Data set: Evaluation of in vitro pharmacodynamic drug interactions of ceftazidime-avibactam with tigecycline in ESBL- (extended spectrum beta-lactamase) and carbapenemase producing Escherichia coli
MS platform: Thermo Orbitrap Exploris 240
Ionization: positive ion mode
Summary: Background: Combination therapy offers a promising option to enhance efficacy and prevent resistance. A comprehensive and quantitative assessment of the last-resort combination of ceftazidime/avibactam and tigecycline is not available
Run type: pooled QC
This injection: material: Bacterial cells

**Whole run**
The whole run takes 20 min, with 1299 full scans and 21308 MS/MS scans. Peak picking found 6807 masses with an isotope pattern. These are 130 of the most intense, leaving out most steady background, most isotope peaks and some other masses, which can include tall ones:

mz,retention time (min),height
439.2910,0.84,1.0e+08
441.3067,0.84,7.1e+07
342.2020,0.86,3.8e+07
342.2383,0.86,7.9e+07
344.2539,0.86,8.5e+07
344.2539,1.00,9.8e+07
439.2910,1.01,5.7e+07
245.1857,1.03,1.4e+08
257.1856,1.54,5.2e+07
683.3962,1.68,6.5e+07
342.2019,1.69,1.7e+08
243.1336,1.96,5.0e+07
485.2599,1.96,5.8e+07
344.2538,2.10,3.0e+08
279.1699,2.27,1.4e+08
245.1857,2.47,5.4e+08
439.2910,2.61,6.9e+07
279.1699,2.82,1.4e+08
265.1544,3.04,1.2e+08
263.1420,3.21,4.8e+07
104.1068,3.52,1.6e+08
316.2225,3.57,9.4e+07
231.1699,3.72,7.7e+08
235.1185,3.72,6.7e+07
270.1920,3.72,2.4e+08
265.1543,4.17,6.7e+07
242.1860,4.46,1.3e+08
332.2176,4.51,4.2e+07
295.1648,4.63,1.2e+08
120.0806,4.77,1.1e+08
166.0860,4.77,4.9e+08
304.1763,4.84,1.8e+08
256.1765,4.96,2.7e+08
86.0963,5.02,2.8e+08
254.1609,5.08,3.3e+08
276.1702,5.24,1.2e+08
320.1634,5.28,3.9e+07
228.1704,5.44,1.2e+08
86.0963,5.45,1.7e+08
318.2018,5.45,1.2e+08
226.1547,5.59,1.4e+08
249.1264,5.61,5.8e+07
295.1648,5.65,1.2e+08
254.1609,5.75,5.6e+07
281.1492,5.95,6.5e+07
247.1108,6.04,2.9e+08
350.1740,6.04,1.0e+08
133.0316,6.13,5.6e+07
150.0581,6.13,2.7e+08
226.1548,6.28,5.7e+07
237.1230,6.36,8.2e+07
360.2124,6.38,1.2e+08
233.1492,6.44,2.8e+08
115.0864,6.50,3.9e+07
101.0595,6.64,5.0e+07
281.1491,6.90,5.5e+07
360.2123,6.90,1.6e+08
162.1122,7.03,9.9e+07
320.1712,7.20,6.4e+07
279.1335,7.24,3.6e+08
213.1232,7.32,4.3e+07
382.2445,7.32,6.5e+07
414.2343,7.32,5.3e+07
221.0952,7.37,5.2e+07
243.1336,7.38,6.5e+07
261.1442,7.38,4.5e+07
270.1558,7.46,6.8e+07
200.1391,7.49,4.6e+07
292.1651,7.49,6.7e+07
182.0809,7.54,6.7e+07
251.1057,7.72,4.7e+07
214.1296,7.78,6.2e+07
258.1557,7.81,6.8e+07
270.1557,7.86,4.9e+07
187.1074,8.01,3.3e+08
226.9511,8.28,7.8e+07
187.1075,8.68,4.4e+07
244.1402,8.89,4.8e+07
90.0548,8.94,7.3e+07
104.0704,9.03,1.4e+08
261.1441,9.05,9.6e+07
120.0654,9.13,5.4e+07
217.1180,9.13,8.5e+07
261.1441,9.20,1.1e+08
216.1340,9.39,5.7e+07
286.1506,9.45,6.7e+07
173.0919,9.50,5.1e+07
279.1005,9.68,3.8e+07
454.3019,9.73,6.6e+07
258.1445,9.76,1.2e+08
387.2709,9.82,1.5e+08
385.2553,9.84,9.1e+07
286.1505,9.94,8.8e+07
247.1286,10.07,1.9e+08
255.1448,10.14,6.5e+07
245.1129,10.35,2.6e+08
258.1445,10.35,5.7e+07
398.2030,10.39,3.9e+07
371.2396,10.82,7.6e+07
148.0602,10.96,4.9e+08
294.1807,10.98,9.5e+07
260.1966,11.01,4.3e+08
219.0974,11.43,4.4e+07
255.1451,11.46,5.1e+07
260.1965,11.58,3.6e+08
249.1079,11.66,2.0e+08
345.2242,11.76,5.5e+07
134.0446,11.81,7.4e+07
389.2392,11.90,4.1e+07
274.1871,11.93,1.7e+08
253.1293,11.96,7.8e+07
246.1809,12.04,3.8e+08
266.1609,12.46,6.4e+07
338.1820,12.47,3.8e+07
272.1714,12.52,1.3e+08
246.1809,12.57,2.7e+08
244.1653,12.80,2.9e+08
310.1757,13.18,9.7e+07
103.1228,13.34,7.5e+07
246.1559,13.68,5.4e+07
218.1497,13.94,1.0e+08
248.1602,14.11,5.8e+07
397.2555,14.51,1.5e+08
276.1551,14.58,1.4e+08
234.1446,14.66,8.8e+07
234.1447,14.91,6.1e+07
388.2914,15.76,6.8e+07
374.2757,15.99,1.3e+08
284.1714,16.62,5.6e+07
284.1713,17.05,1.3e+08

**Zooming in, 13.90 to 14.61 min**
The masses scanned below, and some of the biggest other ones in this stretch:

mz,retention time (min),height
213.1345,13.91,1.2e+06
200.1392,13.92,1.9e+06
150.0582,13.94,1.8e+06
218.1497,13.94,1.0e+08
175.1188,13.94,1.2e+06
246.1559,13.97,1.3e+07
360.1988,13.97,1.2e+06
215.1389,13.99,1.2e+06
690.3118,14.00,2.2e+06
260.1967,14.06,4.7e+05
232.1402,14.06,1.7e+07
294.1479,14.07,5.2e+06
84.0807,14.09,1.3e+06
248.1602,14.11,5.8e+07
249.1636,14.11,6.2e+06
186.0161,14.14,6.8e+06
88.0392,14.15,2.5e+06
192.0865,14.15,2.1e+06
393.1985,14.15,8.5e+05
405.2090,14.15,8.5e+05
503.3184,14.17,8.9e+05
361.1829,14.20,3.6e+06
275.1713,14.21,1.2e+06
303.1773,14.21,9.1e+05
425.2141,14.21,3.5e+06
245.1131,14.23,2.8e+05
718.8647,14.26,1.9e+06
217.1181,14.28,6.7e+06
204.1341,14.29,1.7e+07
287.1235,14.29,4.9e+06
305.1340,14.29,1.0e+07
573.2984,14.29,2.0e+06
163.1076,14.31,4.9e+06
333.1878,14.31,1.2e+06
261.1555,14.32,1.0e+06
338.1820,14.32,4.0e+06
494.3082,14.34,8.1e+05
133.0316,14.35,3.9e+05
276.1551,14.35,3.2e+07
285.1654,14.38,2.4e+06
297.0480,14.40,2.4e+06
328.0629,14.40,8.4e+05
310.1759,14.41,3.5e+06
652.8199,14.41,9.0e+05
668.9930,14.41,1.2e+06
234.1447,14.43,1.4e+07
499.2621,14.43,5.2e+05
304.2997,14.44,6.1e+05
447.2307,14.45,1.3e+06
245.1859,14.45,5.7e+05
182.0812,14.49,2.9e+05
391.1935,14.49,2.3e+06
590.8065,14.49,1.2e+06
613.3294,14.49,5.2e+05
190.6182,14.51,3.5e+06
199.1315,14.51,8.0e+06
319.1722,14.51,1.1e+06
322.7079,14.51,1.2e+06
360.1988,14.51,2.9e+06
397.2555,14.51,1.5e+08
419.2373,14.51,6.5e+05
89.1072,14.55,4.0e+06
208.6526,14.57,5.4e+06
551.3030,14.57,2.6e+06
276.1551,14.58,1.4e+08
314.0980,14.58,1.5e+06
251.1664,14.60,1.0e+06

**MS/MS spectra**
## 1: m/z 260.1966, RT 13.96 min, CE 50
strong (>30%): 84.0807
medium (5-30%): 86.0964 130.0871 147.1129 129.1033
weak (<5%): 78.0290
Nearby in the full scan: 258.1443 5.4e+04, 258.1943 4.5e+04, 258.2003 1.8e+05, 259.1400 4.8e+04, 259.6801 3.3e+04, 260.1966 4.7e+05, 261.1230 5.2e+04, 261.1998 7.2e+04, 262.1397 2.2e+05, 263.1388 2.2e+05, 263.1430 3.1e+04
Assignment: [M+H]+, C12H25N3O3, CC(C)CC(NC(=O)C(N)CCCCN)C(=O)O, H-Lys-Leu-OH [level 2] Ambiguous: Lysyl-Isoleucine (CCC(C)C(NC(=O)C(N)CCCCN)C(=O)O) fits too. Belongs to Organic acids and derivatives > Carboxylic acids and derivatives.
Annotated peaks:
  147.1129 = C6H15N2O2+
  130.0871 = C6H12NO2+
  86.0964 = C5H12N+
  84.0807 = C5H10N+

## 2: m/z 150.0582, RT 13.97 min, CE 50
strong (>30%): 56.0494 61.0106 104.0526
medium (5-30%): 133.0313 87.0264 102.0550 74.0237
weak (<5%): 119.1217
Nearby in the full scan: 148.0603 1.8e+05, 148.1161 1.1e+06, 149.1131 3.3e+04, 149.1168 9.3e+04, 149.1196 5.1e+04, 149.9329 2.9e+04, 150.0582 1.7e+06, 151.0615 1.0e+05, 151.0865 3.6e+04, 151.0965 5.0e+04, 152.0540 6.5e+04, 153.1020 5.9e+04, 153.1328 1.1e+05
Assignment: [M+H]+, C5H11NO2S, CSCCC(N)C(=O)O, Methionine [level 2]. (Organic acids and derivatives / Carboxylic acids and derivatives).
Annotated peaks:
  133.0313 = C5H9O2S+
  104.0526 = C4H10NS+
  102.0550 = C4H8NO2+
  87.0264 = C4H7S+
  74.0237 = C2H4NO2+
  61.0106 = C2H5S+
  56.0494 = C3H6N+

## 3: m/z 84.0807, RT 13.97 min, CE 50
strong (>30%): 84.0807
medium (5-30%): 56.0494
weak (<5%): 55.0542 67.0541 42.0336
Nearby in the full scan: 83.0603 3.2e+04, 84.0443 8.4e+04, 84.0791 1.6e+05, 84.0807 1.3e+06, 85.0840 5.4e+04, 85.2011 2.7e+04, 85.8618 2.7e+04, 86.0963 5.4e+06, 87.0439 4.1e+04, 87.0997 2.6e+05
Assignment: Composition C5H10N+; not identified further. Possibly formed in the source. (p = 1.00).
Annotated peaks:
  84.0807 = C5H10N+ precursor
  67.0541 = C5H7+
  56.0494 = C3H6N+
  55.0542 = C4H7+
  42.0336 = C2H4N+

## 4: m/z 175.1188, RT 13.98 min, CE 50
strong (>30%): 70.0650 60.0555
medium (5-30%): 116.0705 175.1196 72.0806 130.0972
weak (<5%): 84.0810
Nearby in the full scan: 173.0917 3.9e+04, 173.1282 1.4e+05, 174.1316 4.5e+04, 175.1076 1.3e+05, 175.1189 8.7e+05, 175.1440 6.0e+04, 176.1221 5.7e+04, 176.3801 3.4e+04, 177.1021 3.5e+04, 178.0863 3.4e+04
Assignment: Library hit: Arginine; C6H14N4O2; [M+H]+; N=C(N)NCCCC(N)C(=O)O. (Organic acids and derivatives > Carboxylic acids and derivatives).
Annotated peaks:
  175.1196 = C6H15N4O2+ precursor
  130.0972 = C5H12N3O+
  116.0705 = C5H10NO2+
  72.0806 = C4H10N+
  70.0650 = C4H8N+

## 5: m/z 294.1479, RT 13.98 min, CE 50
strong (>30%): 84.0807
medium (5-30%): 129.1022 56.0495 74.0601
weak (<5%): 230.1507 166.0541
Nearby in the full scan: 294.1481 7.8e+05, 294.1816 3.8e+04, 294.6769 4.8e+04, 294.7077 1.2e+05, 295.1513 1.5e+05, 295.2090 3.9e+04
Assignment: C11H24N3O4S+; most likely C11H23N3O4S as [M+H]+. No structure assigned. (p = 0.98). Class: Carboxylic acids and derivatives.
Annotated peaks:
  230.1507 = C10H20N3O3+
  166.0541 = C5H12NO3S+
  129.1022 = C6H13N2O+
  84.0807 = C5H10N+
  74.0601 = C3H8NO+
  56.0495 = C3H6N+
Chance of each structure for C11H23N3O4S [M+H]+:
  2-(2,6-diaminohexanoylamino)-4-methylsulfinylbutanoic acid, CS(=O)CCC(NC(=O)C(N)CCCCN)C(=O)O 25%
  CS(=O)CCC(N)C(=O)NC(CCCCN)C(=O)O (in silico) 6%
  none of these 69%

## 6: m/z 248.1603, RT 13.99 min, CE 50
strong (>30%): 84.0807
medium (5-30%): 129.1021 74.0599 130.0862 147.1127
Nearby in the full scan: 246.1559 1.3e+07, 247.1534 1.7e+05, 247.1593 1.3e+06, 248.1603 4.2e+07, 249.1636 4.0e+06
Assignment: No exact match. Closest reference: Lysyl-serine, NCCCCC(N)C(=O)NC(CO)C(=O)O ([M+H]+ 234.1448), shifted by +14.0157 (+CH2). So [M+H]+ of C10H21N3O4. Suggests one more CH2 (methylated form or homolog).
Annotated peaks:
  147.1127 = C6H15N2O2+
  130.0862 = C6H12NO2+
  129.1021 = C6H13N2O+
  84.0807 = C5H10N+

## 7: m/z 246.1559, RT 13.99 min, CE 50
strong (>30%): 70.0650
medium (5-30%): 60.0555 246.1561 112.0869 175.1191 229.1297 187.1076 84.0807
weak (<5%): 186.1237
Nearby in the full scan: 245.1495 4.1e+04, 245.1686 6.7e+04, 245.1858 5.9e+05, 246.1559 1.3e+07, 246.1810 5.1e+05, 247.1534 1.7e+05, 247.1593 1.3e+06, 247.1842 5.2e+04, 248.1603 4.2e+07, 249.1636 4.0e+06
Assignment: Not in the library, but it fragments like 2-(2-amino-5-carbamimidamidopentanamido)-3-methylpentanoic acid (CCC(C)C(NC(=O)C(N)CCCN=C(N)N)C(=O)O) offset by -42.0470 = -C3H6. Formula C9H19N5O3, [M+H]+. The formula is firmer than the structure.
Annotated peaks:
  246.1561 = C9H20N5O3+ precursor
  229.1297 = C9H17N4O3+
  187.1076 = C8H15N2O3+
  186.1237 = C8H16N3O2+
  175.1191 = C6H15N4O2+
  112.0869 = C5H10N3+
  84.0807 = C5H10N+
  70.0650 = C4H8N+

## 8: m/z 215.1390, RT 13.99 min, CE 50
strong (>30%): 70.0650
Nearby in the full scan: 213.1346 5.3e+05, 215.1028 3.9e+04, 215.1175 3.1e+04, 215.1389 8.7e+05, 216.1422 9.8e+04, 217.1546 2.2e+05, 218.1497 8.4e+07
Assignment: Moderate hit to H-Pro-Val-OH, CC(C)C(NC(=O)C1CCCN1)C(=O)O; C10H18N2O3 as [M+H]+. The formula is firmer than the structure. Belongs to Organic acids and derivatives / Carboxylic acids and derivatives.
Annotated peaks:
  70.0650 = C4H8N+

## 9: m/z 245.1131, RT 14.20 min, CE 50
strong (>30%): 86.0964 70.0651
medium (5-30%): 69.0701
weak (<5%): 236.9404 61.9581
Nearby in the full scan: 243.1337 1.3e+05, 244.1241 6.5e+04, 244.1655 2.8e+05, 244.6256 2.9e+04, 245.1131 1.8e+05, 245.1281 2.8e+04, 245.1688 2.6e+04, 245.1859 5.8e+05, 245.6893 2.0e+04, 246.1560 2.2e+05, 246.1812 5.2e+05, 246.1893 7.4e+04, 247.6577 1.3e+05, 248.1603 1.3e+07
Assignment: Best ion formula, uncertain: C10H17N2O5+. (p = 0.63) Class: Carboxylic acids and derivatives. The spectrum may be mixed.
Annotated peaks:
  86.0964 = C5H12N+
  70.0651 = C4H8N+
  69.0701 = C5H9+
Chance of each structure for C10H16N2O5 [M+H]+:
  Prolylglutamic acid, O=C(O)CCC(NC(=O)C1CCCN1)C(=O)O 13%
  Glu-Pro, NC(CCC(=O)O)C(=O)N1CCCC1C(=O)O 3%
  none of these 84%

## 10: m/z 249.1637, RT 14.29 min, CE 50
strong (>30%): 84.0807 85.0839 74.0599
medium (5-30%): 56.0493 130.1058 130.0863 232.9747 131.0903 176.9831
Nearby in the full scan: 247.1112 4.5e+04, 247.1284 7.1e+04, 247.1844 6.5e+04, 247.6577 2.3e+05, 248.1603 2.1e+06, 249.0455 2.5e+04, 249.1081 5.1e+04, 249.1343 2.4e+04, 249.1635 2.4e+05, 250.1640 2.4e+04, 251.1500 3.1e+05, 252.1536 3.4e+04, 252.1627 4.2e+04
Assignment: C10H22N3O4+; most likely C10H21N3O4 as [M+H]+. No structure assigned. (p = 0.89) Class: Carboxylic acids and derivatives. What was isolated is the M+1 isotope of that ion.

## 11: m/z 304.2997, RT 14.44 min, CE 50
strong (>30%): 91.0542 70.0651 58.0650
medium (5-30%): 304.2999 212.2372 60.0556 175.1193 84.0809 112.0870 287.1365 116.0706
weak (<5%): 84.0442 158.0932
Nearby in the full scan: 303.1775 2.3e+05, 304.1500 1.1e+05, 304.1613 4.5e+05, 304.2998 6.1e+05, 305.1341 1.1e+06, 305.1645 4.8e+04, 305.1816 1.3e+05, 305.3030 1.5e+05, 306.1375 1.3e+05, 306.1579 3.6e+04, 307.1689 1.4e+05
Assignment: [M]+ of C21H38N; probably Benzododecinium, CCCCCCCCCCCC[N+](C)(C)Cc1ccccc1 or a near isomer. (p = 0.88). Class: Benzene and substituted derivatives.
Annotated peaks:
  304.2999 = C21H38N+ precursor
  212.2372 = C14H30N+
  91.0542 = C7H7+
  84.0809 = C5H10N+
  70.0651 = C4H8N+
  58.0650 = C3H8N+

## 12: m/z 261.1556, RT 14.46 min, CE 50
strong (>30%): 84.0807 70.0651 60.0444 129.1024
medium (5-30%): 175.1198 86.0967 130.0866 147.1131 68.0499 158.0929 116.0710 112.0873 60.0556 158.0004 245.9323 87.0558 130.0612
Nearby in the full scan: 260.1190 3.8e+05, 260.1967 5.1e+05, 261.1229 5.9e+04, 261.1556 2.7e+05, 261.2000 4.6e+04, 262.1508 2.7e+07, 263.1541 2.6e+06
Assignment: Small ions: 147.1131 C6H15N2O2+, 130.0866 C6H12NO2+, 129.1024 C6H13N2O+, 86.0967 C5H12N+, 84.0807 C5H10N+, 70.0651 C4H8N+, 68.0499 C4H6N+, 60.0444 C2H6NO+. Often a marker: 86.0967 (leucine or isoleucine immonium), 84.0807 (lysine or pipecolate immonium), 70.0651 (proline immonium); isomers are possible.

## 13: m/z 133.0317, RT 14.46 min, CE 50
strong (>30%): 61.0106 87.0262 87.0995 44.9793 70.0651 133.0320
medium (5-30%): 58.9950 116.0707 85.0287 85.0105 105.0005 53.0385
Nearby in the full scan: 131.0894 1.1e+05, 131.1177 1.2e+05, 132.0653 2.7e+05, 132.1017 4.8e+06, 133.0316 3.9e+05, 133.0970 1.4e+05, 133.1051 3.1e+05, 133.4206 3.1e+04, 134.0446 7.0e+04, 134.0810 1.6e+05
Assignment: Losses from the precursor: CH2O2 to 87.0262. Small ions: 85.0287 C4H5O2+, 53.0385 C4H5+. The spectrum may be mixed.

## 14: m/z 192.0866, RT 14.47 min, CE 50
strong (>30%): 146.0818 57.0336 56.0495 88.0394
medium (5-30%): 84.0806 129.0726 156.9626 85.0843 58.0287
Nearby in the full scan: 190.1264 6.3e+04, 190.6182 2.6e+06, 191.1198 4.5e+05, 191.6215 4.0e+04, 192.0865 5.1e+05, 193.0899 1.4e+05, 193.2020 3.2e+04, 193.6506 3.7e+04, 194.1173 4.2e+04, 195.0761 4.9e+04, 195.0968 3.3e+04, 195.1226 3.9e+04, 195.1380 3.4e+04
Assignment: Losses from the precursor: CH2O2 to 146.0818. Small ions: 88.0394 C3H6NO2+, 84.0806 C5H10N+, 58.0287 C2H4NO+, 57.0336 C3H5O+, 56.0495 C3H6N+. Often a marker: 84.0806 (lysine or pipecolate immonium); isomers are possible.

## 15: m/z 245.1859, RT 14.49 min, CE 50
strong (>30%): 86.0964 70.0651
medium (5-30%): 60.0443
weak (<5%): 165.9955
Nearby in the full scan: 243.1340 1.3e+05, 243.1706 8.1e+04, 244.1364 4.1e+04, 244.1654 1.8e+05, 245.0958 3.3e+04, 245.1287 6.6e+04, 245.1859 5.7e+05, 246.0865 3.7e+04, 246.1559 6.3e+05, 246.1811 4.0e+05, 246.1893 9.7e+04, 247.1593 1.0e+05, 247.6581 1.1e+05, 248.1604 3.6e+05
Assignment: Tentatively H-Leu-Ile-OH, CCC(C)C(NC(=O)C(N)CC(C)C)C(=O)O or a related isomer (C12H24N2O3, [M+H]+). (p = 0.57). Class: Carboxylic acids and derivatives.
Annotated peaks:
  86.0964 = C5H12N+
  70.0651 = C4H8N+
  60.0443 = C2H6NO+

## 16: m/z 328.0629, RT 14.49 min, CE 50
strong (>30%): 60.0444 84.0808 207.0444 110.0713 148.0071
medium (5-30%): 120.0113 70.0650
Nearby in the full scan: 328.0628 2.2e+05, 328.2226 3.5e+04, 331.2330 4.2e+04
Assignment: C9H18N3O6S2+; most likely C9H17N3O6S2 as [M+H]+. No structure assigned. (p = 0.93). Class: Carboxylic acids and derivatives. A better scan would help confirm this.
Annotated peaks:
  148.0071 = C4H6NO3S+
  120.0113 = C3H6NO2S+
  110.0713 = C5H8N3+
  84.0808 = C5H10N+
  70.0650 = C4H8N+
  60.0444 = C2H6NO+
Chance of each structure for C9H17N3O6S2 [M+H]+:
  NC(CSSCC(NC(=O)C(N)CO)C(=O)O)C(=O)O (in silico) 15%
  NC(CSSC(C(=O)C(N)CO)C(N)C(=O)O)C(=O)O 3%
  NC(CSSCC(N)C(=O)NC(CO)C(=O)O)C(=O)O (in silico) 3%
  none of these 79%

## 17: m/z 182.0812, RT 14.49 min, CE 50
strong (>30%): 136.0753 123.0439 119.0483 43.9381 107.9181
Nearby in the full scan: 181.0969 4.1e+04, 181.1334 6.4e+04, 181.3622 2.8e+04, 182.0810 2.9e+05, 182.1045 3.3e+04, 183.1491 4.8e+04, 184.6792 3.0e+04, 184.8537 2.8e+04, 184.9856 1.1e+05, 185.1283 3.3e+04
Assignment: C9H12NO3+; most likely C9H11NO3 as [M+H]+. No structure assigned. (p = 0.88).
Annotated peaks:
  136.0753 = C8H10NO+
  123.0439 = C7H7O2+
  119.0483 = C8H7O+

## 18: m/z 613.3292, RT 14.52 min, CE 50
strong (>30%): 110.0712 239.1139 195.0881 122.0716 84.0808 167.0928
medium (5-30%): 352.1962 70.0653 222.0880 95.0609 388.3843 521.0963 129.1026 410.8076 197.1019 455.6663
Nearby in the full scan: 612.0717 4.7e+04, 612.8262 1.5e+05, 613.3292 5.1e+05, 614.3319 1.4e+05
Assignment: C26H45N8O9+; most likely C26H44N8O9 as [M+H]+. No structure assigned. (p = 0.90). Class: Polypeptides.
Annotated peaks:
  352.1962 = C15H30NO8+
  239.1139 = C10H15N4O3+
  222.0880 = C10H12N3O3+
  197.1019 = C7H17O6+
  195.0881 = C8H11N4O2+
  167.0928 = C7H11N4O+
  129.1026 = C6H13N2O+
  122.0716 = C6H8N3+
  110.0712 = C5H8N3+
  95.0609 = C5H7N2+
  84.0808 = C5H10N+
  70.0653 = C4H8N+

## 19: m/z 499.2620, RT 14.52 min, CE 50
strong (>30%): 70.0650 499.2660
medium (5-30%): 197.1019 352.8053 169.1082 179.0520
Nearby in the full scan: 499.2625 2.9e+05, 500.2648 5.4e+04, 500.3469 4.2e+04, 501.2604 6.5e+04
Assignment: C20H35N8O7+; most likely C20H34N8O7 as [M+H]+. No structure assigned. (p = 0.90). Class: Polypeptides. A better scan would help confirm this.
Annotated peaks:
  499.2660 = C20H35N8O7+ precursor
  197.1019 = C7H17O6+
  169.1082 = C7H13N4O+
  70.0650 = C4H8N+
Chance of each structure for C20H34N8O7 [M+H]+:
  N=C(N)NCCCC(N)C(=O)NCC(=O)N1CCCC1C(=O)N1CC(O)CC1C(=O)NCC(=O)O (in silico) 14%
  none of these 86%

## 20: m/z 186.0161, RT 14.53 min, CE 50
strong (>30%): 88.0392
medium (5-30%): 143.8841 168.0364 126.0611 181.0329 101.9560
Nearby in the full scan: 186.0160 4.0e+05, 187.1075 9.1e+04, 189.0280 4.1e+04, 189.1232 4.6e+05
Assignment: [M+H]+ of C3H8NO6P; best candidate, uncertain: O-phosphoserine, NC(COP(=O)(O)O)C(=O)O. (p = 0.52).
Annotated peaks:
  88.0392 = C3H6NO2+
Chance of each structure for C3H8NO6P [M+H]+:
  O-phosphoserine, NC(COP(=O)(O)O)C(=O)O 52%
  (3-amino-2-hydroxy-3-oxopropyl) dihydrogen phosphate, NC(=O)C(O)COP(=O)(O)O 4%
  none of these 44%

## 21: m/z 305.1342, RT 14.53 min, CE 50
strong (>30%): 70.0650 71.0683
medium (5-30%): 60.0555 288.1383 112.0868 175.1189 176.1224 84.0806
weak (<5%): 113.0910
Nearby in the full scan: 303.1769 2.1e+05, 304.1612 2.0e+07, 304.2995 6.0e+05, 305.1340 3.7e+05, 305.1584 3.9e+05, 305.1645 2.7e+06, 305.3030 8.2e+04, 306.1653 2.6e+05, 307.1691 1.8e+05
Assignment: Best ion formula, uncertain: C12H21N2O7+. (p = 0.61) The spectrum may be mixed.
Annotated peaks:
  84.0806 = C5H10N+
  70.0650 = C4H8N+

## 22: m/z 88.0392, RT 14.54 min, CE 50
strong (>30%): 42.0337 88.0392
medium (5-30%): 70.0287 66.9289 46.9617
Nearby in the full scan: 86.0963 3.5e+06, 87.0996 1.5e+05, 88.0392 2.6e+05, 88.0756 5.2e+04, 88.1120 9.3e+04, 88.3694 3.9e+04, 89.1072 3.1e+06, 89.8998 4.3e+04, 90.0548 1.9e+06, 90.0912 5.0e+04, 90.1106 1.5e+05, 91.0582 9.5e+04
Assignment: Elutes with scan 20, which has this ion among its fragments, so it may be a piece broken off in the ion source. From this scan alone: C3H6NO2+; most likely C3H5NO2 as [M+H]+. No structure assigned. (p = 0.83).
Annotated peaks:
  88.0392 = C3H6NO2+ precursor
  70.0287 = C3H4NO+
  42.0337 = C2H4N+

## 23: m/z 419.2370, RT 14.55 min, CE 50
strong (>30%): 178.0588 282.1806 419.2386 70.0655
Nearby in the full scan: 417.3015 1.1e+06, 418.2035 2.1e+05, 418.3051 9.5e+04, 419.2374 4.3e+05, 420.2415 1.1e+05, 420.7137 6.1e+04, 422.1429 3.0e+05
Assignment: C18H32N6NaO4+; most likely C18H32N6O4 as [M+Na]+. No structure assigned. (p = 0.97). Class: Polypeptides.
Annotated peaks:
  419.2386 = C18H32N6NaO4+ precursor
  282.1806 = C14H24N3O3+
  178.0588 = C6H9N3NaO2+
  70.0655 = C4H8N+
Chance of each structure for C18H32N6O4 [M+Na]+:
  CCC(C)C(NC(=O)C(N)CCCCN)C(=O)NC(Cc1cnc[nH]1)C(=O)O 7%
  CC(C)CC(N)C(=O)NC(CCCCN)C(=O)NC(Cc1cnc[nH]1)C(=O)O 4%
  CC(C)CC(NC(=O)C(N)CCCCN)C(=O)NC(Cc1cnc[nH]1)C(=O)O 3%
  none of these 86%

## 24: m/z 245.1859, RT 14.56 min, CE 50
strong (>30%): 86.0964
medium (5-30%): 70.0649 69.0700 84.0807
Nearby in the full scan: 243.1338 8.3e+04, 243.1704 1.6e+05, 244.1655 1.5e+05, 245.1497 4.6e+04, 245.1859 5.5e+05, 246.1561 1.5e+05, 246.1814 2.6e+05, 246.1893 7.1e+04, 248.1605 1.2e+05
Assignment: Tentatively H-Leu-Ile-OH, CCC(C)C(NC(=O)C(N)CC(C)C)C(=O)O or a related isomer (C12H24N2O3, [M+H]+). (p = 0.58). Class: Carboxylic acids and derivatives.
Annotated peaks:
  86.0964 = C5H12N+
  84.0807 = C5H10N+
  70.0649 = C4H8N+
  69.0700 = C5H9+

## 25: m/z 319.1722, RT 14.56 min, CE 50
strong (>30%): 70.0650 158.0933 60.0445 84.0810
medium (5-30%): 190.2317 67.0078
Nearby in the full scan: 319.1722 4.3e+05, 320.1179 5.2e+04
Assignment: C11H23N6O5+; most likely C11H22N6O5 as [M+H]+. No structure assigned. (p = 0.93). Class: Polypeptides. A better scan would help confirm this.
Annotated peaks:
  84.0810 = C5H10N+
  70.0650 = C4H8N+
  60.0445 = C2H6NO+
Chance of each structure for C11H22N6O5 [M+H]+:
  Gly-Ser-Arg, NCC(=O)NC(CO)C(=O)NC(CCCN=C(N)N)C(=O)O 32%
  none of these 68%

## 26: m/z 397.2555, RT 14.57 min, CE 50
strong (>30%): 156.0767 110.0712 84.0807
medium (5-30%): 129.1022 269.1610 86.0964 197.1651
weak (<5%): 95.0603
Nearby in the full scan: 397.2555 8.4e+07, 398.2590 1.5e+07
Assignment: Elutes with scan 23, and the two masses fit one molecule, C18H32N6O4, as [M+Na]+ there and [M+H]+ here. Tentatively CC(C)CC(NC(=O)C(Cc1cnc[nH]1)NC(=O)C(N)CCCCN)C(=O)O or a related isomer (C18H32N6O4, [M+H]+). (p = 0.53). Class: Polypeptides.
Annotated peaks:
  269.1610 = C12H21N4O3+
  197.1651 = C11H21N2O+
  156.0767 = C6H10N3O2+
  129.1022 = C6H13N2O+
  110.0712 = C5H8N3+
  95.0603 = C5H7N2+
  86.0964 = C5H12N+
  84.0807 = C5H10N+

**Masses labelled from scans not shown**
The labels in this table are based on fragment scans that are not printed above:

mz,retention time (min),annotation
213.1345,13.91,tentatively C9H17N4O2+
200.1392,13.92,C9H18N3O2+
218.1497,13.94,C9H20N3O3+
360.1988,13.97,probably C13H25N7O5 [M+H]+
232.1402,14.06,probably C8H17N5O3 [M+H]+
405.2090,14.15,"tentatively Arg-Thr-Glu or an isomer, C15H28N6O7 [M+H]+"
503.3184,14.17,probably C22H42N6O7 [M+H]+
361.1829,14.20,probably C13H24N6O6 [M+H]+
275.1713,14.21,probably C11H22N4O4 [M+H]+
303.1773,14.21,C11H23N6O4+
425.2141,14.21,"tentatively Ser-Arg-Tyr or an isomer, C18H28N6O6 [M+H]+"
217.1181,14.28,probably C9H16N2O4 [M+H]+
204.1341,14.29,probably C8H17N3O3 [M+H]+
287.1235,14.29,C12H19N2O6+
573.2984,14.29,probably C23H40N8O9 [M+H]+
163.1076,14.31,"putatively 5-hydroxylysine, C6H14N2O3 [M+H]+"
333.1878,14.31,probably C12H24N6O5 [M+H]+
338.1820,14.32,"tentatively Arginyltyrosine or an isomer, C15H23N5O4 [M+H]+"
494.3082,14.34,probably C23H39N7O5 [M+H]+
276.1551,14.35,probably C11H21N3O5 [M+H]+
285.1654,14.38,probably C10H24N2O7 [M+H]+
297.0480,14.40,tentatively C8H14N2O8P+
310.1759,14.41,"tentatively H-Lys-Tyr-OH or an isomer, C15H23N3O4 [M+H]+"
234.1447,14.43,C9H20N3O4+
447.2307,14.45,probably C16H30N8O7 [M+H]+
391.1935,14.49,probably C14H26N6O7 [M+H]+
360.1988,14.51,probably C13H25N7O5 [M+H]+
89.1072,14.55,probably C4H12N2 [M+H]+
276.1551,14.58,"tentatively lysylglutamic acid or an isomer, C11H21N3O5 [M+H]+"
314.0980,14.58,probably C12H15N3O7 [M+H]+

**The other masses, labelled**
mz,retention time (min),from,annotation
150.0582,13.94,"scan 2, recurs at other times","putatively Methionine, C5H11NO2S [M+H]+ (perhaps background, or a peak's tail)"
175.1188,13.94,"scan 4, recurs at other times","putatively Arginine, C6H14N4O2 [M+H]+ (perhaps background, or a peak's tail)"
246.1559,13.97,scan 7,probably C9H19N5O3 [M+H]+
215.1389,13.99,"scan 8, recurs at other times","tentatively H-Pro-Val-OH or an isomer, C10H18N2O3 [M+H]+ (perhaps background, or a peak's tail)"
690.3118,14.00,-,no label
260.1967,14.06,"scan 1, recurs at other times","putatively H-Lys-Leu-OH or an isomer, C12H25N3O3 [M+H]+ (perhaps background, or a peak's tail)"
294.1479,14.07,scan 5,probably C11H23N3O4S [M+H]+
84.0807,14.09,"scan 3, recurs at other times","C5H10N+ (perhaps background, or a peak's tail)"
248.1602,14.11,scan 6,probably C10H21N3O4 [M+H]+
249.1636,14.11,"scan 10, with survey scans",probably an isotope peak of 248.1602
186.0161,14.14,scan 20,"tentatively O-phosphoserine, C3H8NO6P [M+H]+"
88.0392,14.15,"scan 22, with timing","C3H6NO2+, probably an in-source fragment of the molecule that gives 186.0161 (tentatively O-phosphoserine)"
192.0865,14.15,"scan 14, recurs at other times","no label (perhaps background, or a peak's tail)"
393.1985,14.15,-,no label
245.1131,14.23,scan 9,tentatively C10H17N2O5+ (the spectrum may be mixed)
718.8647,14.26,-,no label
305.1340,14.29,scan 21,tentatively C12H21N2O7+ (the spectrum may be mixed)
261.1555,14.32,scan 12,no label
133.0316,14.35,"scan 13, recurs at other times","no label (perhaps background, or a peak's tail)"
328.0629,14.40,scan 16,probably C9H17N3O6S2 [M+H]+
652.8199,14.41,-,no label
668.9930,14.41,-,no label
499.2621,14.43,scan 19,probably C20H34N8O7 [M+H]+
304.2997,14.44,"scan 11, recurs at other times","likely Benzododecinium or an isomer, C21H38N [M]+, usually a lab contaminant (perhaps background, or a peak's tail)"
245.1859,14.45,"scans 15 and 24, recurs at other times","tentatively H-Leu-Ile-OH or an isomer, C12H24N2O3 [M+H]+ (perhaps background, or a peak's tail)"
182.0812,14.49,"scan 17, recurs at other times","probably C9H11NO3 [M+H]+ (perhaps background, or a peak's tail)"
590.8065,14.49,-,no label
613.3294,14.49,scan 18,probably C26H44N8O9 [M+H]+
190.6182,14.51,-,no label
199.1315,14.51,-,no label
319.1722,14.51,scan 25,probably C11H22N6O5 [M+H]+
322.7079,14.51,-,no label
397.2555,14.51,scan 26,"tentatively CC(C)CC(NC(=O)C(Cc1cnc[nH]1)NC(=O)C(N)CCCCN)C(=O)O or an isomer, C18H32N6O4 [M+H]+"
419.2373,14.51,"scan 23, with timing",probably [M+Na]+ of the molecule that gives 397.2555 (C18H32N6O4)
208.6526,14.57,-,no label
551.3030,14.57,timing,probably [2M+H]+ of the molecule that gives 276.1551 (tentatively lysylglutamic acid or an isomer)
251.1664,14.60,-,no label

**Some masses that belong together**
- At 14.14 min, 2 masses probably come from one molecule, tentatively O-phosphoserine (C3H8NO6P): 186.0161 [M+H]+ and 88.0392 fragment.
- At 14.51 min, 2 masses probably come from one molecule, tentatively CC(C)CC(NC(=O)C(Cc1cnc[nH]1)NC(=O)C(N)CCCCN)C(=O)O or an isomer (C18H32N6O4): 397.2555 [M+H]+ and 419.2373 [M+Na]+.
- At 14.58 min, 2 masses probably come from one molecule, tentatively lysylglutamic acid or an isomer (C11H21N3O5): 276.1551 [M+H]+ and 551.3030 [2M+H]+.